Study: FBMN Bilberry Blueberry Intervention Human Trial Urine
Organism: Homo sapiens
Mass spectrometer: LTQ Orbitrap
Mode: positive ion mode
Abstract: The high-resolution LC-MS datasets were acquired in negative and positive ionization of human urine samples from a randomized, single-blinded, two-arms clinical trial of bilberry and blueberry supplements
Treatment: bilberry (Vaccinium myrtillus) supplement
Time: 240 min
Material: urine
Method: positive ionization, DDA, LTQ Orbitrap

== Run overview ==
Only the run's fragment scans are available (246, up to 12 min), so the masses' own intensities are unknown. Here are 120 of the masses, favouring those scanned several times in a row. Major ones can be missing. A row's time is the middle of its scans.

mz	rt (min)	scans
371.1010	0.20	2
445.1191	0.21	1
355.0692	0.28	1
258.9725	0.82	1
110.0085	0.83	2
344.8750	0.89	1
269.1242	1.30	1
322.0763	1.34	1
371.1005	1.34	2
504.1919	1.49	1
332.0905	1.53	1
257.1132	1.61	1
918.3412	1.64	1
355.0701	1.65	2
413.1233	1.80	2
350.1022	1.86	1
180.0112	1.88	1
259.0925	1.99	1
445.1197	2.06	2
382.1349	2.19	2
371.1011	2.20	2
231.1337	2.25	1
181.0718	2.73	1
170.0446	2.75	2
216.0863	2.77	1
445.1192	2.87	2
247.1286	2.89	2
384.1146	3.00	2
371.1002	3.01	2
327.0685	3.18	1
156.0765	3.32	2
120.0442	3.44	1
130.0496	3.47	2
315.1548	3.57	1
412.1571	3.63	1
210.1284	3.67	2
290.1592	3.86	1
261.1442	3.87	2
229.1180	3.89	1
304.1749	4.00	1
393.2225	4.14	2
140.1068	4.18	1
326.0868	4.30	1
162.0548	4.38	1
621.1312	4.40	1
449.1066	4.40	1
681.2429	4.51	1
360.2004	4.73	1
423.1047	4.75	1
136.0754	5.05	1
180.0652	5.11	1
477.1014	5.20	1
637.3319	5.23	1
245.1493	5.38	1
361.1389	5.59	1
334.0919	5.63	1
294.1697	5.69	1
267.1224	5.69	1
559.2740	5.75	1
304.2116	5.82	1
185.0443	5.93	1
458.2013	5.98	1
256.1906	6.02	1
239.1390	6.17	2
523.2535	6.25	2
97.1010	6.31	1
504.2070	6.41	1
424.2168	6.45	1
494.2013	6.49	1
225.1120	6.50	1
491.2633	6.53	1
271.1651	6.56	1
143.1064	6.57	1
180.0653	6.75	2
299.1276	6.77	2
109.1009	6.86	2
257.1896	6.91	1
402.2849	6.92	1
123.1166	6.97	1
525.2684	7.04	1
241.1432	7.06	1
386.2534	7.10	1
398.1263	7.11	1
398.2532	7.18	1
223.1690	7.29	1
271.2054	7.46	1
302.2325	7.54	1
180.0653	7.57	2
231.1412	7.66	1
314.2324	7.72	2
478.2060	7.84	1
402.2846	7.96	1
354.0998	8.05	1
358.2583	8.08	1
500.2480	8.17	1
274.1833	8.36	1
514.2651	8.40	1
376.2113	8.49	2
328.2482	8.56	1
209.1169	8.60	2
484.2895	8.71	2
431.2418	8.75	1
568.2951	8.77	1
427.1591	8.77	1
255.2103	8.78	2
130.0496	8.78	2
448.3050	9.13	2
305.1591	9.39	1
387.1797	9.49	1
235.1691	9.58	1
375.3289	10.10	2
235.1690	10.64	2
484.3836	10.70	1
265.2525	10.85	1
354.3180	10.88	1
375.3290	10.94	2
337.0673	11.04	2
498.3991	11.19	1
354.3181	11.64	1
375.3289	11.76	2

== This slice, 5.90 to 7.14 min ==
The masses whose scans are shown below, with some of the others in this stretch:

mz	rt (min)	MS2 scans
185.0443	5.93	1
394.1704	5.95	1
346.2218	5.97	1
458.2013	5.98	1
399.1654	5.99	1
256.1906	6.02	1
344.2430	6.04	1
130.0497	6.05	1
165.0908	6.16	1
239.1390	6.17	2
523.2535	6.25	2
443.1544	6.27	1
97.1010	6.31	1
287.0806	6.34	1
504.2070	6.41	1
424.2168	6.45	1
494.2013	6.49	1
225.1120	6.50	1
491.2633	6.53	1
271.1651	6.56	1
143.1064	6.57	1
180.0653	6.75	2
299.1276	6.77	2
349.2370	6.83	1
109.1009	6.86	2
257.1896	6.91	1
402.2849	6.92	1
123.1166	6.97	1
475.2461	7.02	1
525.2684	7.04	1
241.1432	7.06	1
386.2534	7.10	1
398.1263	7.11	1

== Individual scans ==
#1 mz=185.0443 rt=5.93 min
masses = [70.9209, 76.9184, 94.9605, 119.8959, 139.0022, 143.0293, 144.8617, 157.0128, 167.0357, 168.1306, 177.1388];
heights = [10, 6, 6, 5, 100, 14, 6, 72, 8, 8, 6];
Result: Ion C8H9O5+, likely [M+H]+ of C8H8O5; structure open. Confidence 0.90.
Possible structures for C8H8O5 [M+H]+ (probability):
ethyl (2E)-2-(4-hydroxy-5-oxofuran-2-ylidene)acetate, CCOC(=O)C=C1C=C(O)C(=O)O1 0.14
ethyl 5-hydroxy-6-oxopyran-2-carboxylate, CCOC(=O)c1ccc(O)c(=O)o1 0.06
5-Hydroxy-4-oxo-4H-pyran-2-carboxylic acid ethyl ester, CCOC(=O)c1cc(=O)c(O)co1 0.04
other 0.76

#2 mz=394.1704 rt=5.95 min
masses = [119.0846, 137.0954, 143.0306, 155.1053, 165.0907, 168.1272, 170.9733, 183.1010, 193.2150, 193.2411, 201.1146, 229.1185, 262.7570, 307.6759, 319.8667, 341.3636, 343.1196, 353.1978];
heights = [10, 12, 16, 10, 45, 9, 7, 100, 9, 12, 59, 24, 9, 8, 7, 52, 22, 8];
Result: Assigned ions: 183.1010 C10H15O3+, 165.0907 C10H13O2+, 137.0954 C9H13O+, 119.0846 C9H11+. Composition C16H28NO10+; not identified further. Confidence 0.95.

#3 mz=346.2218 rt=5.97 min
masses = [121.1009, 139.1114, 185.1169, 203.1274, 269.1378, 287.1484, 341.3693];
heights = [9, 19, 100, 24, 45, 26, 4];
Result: Composition C17H32NO6+; not identified further. Confidence 1.00.

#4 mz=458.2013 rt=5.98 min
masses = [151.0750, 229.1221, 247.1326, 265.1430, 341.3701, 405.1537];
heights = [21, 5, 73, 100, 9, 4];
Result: Ion C21H32NO10+, likely [M+NH4]+ of C21H28O10; structure open. Confidence 0.97. Class: Organooxygen compounds.
Possible structures for C21H28O10 [M+NH4]+ (probability):
gamma-CEHC glucuronide, Cc1c(OC2OC(C(=O)O)C(O)C(O)C2O)cc2c(c1C)OC(C)(CCC(=O)O)CC2 0.11
other 0.89

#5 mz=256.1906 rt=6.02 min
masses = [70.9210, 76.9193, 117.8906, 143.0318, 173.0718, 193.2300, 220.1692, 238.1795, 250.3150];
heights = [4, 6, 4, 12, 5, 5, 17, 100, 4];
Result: Composition C14H26NO3+; not identified further. Confidence 0.98.
Possible structures for C14H25NO3 [M+H]+ (probability):
C=C(C)C1CCC(C)(O)C([N+]2([O-])CCOCC2)C1 0.12
other 0.88

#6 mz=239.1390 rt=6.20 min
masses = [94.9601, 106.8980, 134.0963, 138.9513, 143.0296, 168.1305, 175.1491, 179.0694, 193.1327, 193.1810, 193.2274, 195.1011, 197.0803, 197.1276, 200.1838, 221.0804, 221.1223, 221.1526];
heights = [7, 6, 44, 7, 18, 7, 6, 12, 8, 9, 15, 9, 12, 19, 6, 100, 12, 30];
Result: Precursor loses C2H2O to 197.1276. Ion formula probably C12H19N2O3+. This scan alone may not settle the call. Much of the strong signal is not assigned to this ion.

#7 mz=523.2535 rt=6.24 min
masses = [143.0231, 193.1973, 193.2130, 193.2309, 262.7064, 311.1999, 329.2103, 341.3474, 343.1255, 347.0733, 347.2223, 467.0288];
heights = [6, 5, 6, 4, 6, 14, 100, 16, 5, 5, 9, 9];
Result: Ion C27H39O10+, likely [M+H]+ of C27H38O10; structure open. Confidence 0.80.
Possible structures for C27H40O11 [M+H-H2O]+ (probability):
Tetrahydroaldosterone-3-glucuronide, CC12CCC(OC3OC(C(=O)O)C(O)C(O)C3O)CC1CCC1C2C2CC3(C(O)O2)C(C(=O)CO)CCC13 0.14
other 0.86

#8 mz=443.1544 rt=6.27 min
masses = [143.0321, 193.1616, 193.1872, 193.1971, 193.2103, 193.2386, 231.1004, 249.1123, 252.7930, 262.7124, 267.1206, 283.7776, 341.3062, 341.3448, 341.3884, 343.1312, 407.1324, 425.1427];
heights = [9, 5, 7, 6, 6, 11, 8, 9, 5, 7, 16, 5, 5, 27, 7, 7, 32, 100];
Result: Precursor loses H2O to 425.1427, 2 H2O to 407.1324. Peaks explained: 425.1427 C20H25O10+, 407.1324 C20H23O9+, 249.1123 C14H17O4+, 231.1004 C14H15O3+. Ion formula probably C20H27O11+. Confidence 0.60.

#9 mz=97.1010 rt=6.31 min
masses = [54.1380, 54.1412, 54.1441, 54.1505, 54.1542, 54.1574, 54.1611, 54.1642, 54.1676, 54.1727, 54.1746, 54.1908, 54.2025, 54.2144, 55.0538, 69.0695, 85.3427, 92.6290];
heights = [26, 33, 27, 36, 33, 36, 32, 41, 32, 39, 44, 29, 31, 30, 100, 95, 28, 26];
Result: Precursor loses C2H4 to 69.0695, C3H6 to 55.0538. Composition C7H13+; not identified further. Much of the strong signal is not assigned to this ion.

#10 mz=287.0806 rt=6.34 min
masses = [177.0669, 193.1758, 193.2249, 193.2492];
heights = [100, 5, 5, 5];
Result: [M+H]+ of C9H20O6P2; best candidate, uncertain: CCC1(COP(C)(=O)OC)COP(C)(=O)OC1. This scan alone may not settle the call. Confidence 0.63.
Possible structures for C9H20O6P2 [M+H]+ (probability):
CCC1(COP(C)(=O)OC)COP(C)(=O)OC1 0.63
other 0.37

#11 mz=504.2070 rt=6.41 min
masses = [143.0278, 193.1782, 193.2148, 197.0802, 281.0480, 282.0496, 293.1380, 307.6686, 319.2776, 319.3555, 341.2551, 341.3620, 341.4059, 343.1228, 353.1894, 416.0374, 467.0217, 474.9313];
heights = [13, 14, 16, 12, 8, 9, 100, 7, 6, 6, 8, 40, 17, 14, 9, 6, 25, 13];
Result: Peaks explained: 343.1228 C12H23O11+, 293.1380 C16H21O5+, 197.0802 C10H13O4+. Ion formula probably C22H34NO12+. Much of the strong signal is not assigned to this ion.

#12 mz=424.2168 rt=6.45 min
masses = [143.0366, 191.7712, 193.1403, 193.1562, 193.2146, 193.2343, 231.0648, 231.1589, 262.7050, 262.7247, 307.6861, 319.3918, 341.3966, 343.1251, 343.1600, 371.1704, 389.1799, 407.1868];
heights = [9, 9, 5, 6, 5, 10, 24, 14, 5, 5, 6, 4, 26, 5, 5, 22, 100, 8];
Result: Precursor loses H2O + NH3 to 389.1799. Ion C18H34NO10+, likely [M+NH4]+ of C18H30O10; structure open. This scan alone may not settle the call. Confidence 0.89.

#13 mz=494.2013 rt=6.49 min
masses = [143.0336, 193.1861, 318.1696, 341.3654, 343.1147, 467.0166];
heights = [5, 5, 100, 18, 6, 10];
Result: Precursor loses C6H8O6 to 318.1696. Ion formula probably C24H32NO10+. Confidence 0.81.

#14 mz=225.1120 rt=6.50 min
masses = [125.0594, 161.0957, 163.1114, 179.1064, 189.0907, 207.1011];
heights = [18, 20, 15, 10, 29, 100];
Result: Ion C12H17O4+, likely [M+H]+ of C12H16O4; structure open. Confidence 0.90.

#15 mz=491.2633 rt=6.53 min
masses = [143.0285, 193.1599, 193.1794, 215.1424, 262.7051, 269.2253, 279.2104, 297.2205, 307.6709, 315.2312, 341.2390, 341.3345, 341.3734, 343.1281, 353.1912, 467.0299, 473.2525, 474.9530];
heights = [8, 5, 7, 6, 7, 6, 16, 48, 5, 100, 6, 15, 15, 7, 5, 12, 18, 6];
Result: Precursor loses H2O to 473.2525, C6H8O6 to 315.2312. Ion formula probably C27H39O8+. This scan alone may not settle the call. Confidence 0.85.

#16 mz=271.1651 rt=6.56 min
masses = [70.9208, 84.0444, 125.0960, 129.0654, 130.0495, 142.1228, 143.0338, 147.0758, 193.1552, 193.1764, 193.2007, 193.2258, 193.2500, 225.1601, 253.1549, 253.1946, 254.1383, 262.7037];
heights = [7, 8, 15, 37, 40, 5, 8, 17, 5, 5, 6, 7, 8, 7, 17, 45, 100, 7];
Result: Precursor loses NH3 to 254.1383, H2O to 253.1549. Likely the lipid FA 8:1 amide of glutamine (C13H22N2O4, [M+H]+). Confidence 0.71.

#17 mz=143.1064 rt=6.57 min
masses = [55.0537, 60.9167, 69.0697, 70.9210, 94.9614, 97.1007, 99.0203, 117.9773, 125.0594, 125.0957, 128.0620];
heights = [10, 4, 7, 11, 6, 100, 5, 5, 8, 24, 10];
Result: Ion C8H15O2+, likely [M+H]+ of C8H14O2; structure open. Confidence 0.98.
Possible structures for C8H14O2 [M+H]+ (probability):
CCCC1CCCC(=O)O1 0.43
3-propyloxan-2-one, CCCC1CCCOC1=O 0.04
other 0.53

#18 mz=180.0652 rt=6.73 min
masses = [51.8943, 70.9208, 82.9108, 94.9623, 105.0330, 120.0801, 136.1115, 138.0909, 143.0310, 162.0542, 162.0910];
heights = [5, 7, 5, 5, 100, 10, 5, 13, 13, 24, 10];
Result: Precursor loses H2O to 162.0542, C2H5NO2 to 105.0330. Ion C9H10NO3+, likely [M+H]+ of C9H9NO3; structure open. This scan alone may not settle the call. Confidence 0.90.
Possible structures for C9H9NO3 [M+H]+ (probability):
Hippuric acid, O=C(O)CNC(=O)c1ccccc1 0.29
other 0.71

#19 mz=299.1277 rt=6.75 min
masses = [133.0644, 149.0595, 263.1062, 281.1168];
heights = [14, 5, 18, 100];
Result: Precursor loses H2O to 281.1168, 2 H2O to 263.1062. [M+H]+ of C18H18O4; best candidate, uncertain: Enterolactone, O=C1OCC(Cc2cccc(O)c2)C1Cc1cccc(O)c1. Confidence 0.60.
Possible structures for C18H18O4 [M+H]+ (probability):
Enterolactone, O=C1OCC(Cc2cccc(O)c2)C1Cc1cccc(O)c1 0.60
2-[4-(2-carboxyphenyl)butyl]benzoic acid, O=C(O)c1ccccc1CCCCc1ccccc1C(=O)O 0.04
other 0.36

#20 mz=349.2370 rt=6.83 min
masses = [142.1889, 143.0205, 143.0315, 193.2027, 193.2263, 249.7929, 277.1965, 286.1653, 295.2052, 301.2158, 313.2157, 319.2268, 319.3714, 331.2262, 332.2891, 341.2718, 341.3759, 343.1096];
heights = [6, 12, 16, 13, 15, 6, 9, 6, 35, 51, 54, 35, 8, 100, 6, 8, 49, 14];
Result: Precursor loses H2O to 331.2262, CH2O to 319.2268, 2 H2O to 313.2157, 3 H2O to 295.2052. Ion C21H33O4+, likely [M+H]+ of C21H32O4; structure open. Confidence 0.87.
Possible structures for C21H32O4 [M+H]+ (probability):
Alfadolone, CC12CC(=O)C3C(CCC4CC(O)CCC43C)C1CCC2C(=O)CO 0.25
CC(=O)C1(O)CCC2C3CCC4CC(O)CCC4(C)C3C(=O)CC21C 0.24
3,17,20-trihydroxy-pregn-5-en-11-one, CC(O)C1(O)CCC2C3CC=C4CC(O)CCC4(C)C3C(=O)CC21C 0.10
other 0.41

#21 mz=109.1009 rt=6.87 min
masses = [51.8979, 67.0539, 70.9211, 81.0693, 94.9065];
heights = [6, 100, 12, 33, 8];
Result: Peaks explained: 81.0693 C6H9+, 67.0539 C5H7+. Composition C8H13+; not identified further. Confidence 0.97.

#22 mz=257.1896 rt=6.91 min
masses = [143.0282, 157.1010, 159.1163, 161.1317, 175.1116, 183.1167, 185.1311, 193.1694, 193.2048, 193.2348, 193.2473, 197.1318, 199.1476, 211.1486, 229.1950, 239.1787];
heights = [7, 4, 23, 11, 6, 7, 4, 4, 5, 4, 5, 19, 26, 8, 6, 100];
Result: Assigned product ions: 239.1787 C18H23+, 199.1476 C15H19+, 159.1163 C12H15+. Composition C18H25O+; not identified further. Confidence 1.00.

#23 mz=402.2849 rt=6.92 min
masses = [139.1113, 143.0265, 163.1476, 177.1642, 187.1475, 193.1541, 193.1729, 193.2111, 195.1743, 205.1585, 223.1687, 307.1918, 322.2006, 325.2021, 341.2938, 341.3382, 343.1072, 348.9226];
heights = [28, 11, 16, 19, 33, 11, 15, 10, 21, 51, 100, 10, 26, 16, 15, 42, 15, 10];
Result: Fragment formulas: 223.1687 C14H23O2+, 205.1585 C14H21O+, 187.1475 C14H19+. Tentatively the lipid CAR 14:1;O2 (C21H39NO6, [M+H]+). Confidence 0.54.

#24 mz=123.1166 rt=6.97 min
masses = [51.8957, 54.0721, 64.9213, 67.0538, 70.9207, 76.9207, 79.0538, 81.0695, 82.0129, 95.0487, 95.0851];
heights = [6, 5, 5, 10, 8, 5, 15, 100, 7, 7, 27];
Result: Composition C9H15+; not identified further. Confidence 1.00.

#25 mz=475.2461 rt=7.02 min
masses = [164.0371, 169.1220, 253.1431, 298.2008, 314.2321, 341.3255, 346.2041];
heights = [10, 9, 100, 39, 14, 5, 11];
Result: Precursor loses C5H7NO3 to 346.2041. Tentative formulas, best first: C22H39N2O7S+ 0.42.

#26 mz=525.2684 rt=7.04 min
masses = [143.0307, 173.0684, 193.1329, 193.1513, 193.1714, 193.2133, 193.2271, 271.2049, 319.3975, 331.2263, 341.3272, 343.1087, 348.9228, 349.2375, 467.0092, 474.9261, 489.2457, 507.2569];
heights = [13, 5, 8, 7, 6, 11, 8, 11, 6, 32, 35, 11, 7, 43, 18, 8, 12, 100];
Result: Precursor loses H2O to 507.2569, 2 H2O to 489.2457. Ion formula probably C27H41O10+. Confidence 0.58.
Possible structures for C27H40O10 [M+H]+ (probability):
CC12CC(=O)C3C(CCC4CC(O)CCC43C)C1CCC2C(=O)COC1OC(C(=O)O)C(O)C(O)C1O 0.38
CC1CC2C(C(=O)CC3(C)C(C(=O)COC4OC(C(=O)O)C(O)C(O)C4O)CCC23)C2CCC(O)CC12 0.04
other 0.58

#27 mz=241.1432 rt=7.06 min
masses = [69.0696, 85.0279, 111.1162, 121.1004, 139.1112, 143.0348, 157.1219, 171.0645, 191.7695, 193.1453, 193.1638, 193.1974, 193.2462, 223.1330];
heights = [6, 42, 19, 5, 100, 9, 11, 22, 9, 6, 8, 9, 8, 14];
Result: Fragments: 223.1330 C13H19O3+, 171.0645 C8H11O4+, 157.1219 C9H17O2+, 139.1112 C9H15O+, 111.1162 C8H15+, 85.0279 C4H5O2+. Composition C13H21O4+; not identified further. Confidence 0.98.

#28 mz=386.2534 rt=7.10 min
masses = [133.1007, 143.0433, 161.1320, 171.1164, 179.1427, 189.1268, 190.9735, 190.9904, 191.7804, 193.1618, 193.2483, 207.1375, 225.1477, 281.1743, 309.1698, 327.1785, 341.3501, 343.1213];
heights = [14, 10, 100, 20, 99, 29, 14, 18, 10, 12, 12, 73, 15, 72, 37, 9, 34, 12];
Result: Composition C20H36NO6+; not identified further. Confidence 0.99.

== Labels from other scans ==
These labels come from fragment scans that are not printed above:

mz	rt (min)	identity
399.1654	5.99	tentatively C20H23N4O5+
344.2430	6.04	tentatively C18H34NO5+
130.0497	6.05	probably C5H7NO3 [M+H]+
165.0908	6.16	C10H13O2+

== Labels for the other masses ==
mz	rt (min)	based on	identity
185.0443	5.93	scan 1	probably C8H8O5 [M+H]+
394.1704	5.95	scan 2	C16H28NO10+
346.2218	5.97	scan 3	C17H32NO6+
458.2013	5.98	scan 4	probably C21H28O10 [M+NH4]+
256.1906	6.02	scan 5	C14H26NO3+
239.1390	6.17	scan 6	tentatively C12H19N2O3+ (the spectrum may be mixed)
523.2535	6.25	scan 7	probably C27H38O10 [M+H]+
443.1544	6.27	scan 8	tentatively C20H27O11+
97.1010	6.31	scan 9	probably C7H13+ (the spectrum may be mixed)
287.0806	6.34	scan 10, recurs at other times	tentatively CCC1(COP(C)(=O)OC)COP(C)(=O)OC1, C9H20O6P2 [M+H]+, usually a lab contaminant (perhaps background, or a peak's tail)
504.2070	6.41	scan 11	tentatively C22H34NO12+ (the spectrum may be mixed)
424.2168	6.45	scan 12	probably C18H30O10 [M+NH4]+
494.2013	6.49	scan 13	tentatively C24H32NO10+
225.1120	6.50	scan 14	probably C12H16O4 [M+H]+
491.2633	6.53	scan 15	tentatively C27H39O8+
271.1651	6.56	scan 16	likely FA 8:1 amide of glutamine, C13H22N2O4 [M+H]+
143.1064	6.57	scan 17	probably C8H14O2 [M+H]+
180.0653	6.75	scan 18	probably C9H9NO3 [M+H]+
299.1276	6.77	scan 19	tentatively Enterolactone, C18H18O4 [M+H]+
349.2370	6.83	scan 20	probably C21H32O4 [M+H]+
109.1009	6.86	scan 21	C8H13+
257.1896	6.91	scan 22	C18H25O+
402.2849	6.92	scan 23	tentatively CAR 14:1;O2, C21H39NO6 [M+H]+
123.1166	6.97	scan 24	C9H15+
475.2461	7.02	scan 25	no label
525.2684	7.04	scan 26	tentatively C27H41O10+
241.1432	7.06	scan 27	C13H21O4+
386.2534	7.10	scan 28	C20H36NO6+
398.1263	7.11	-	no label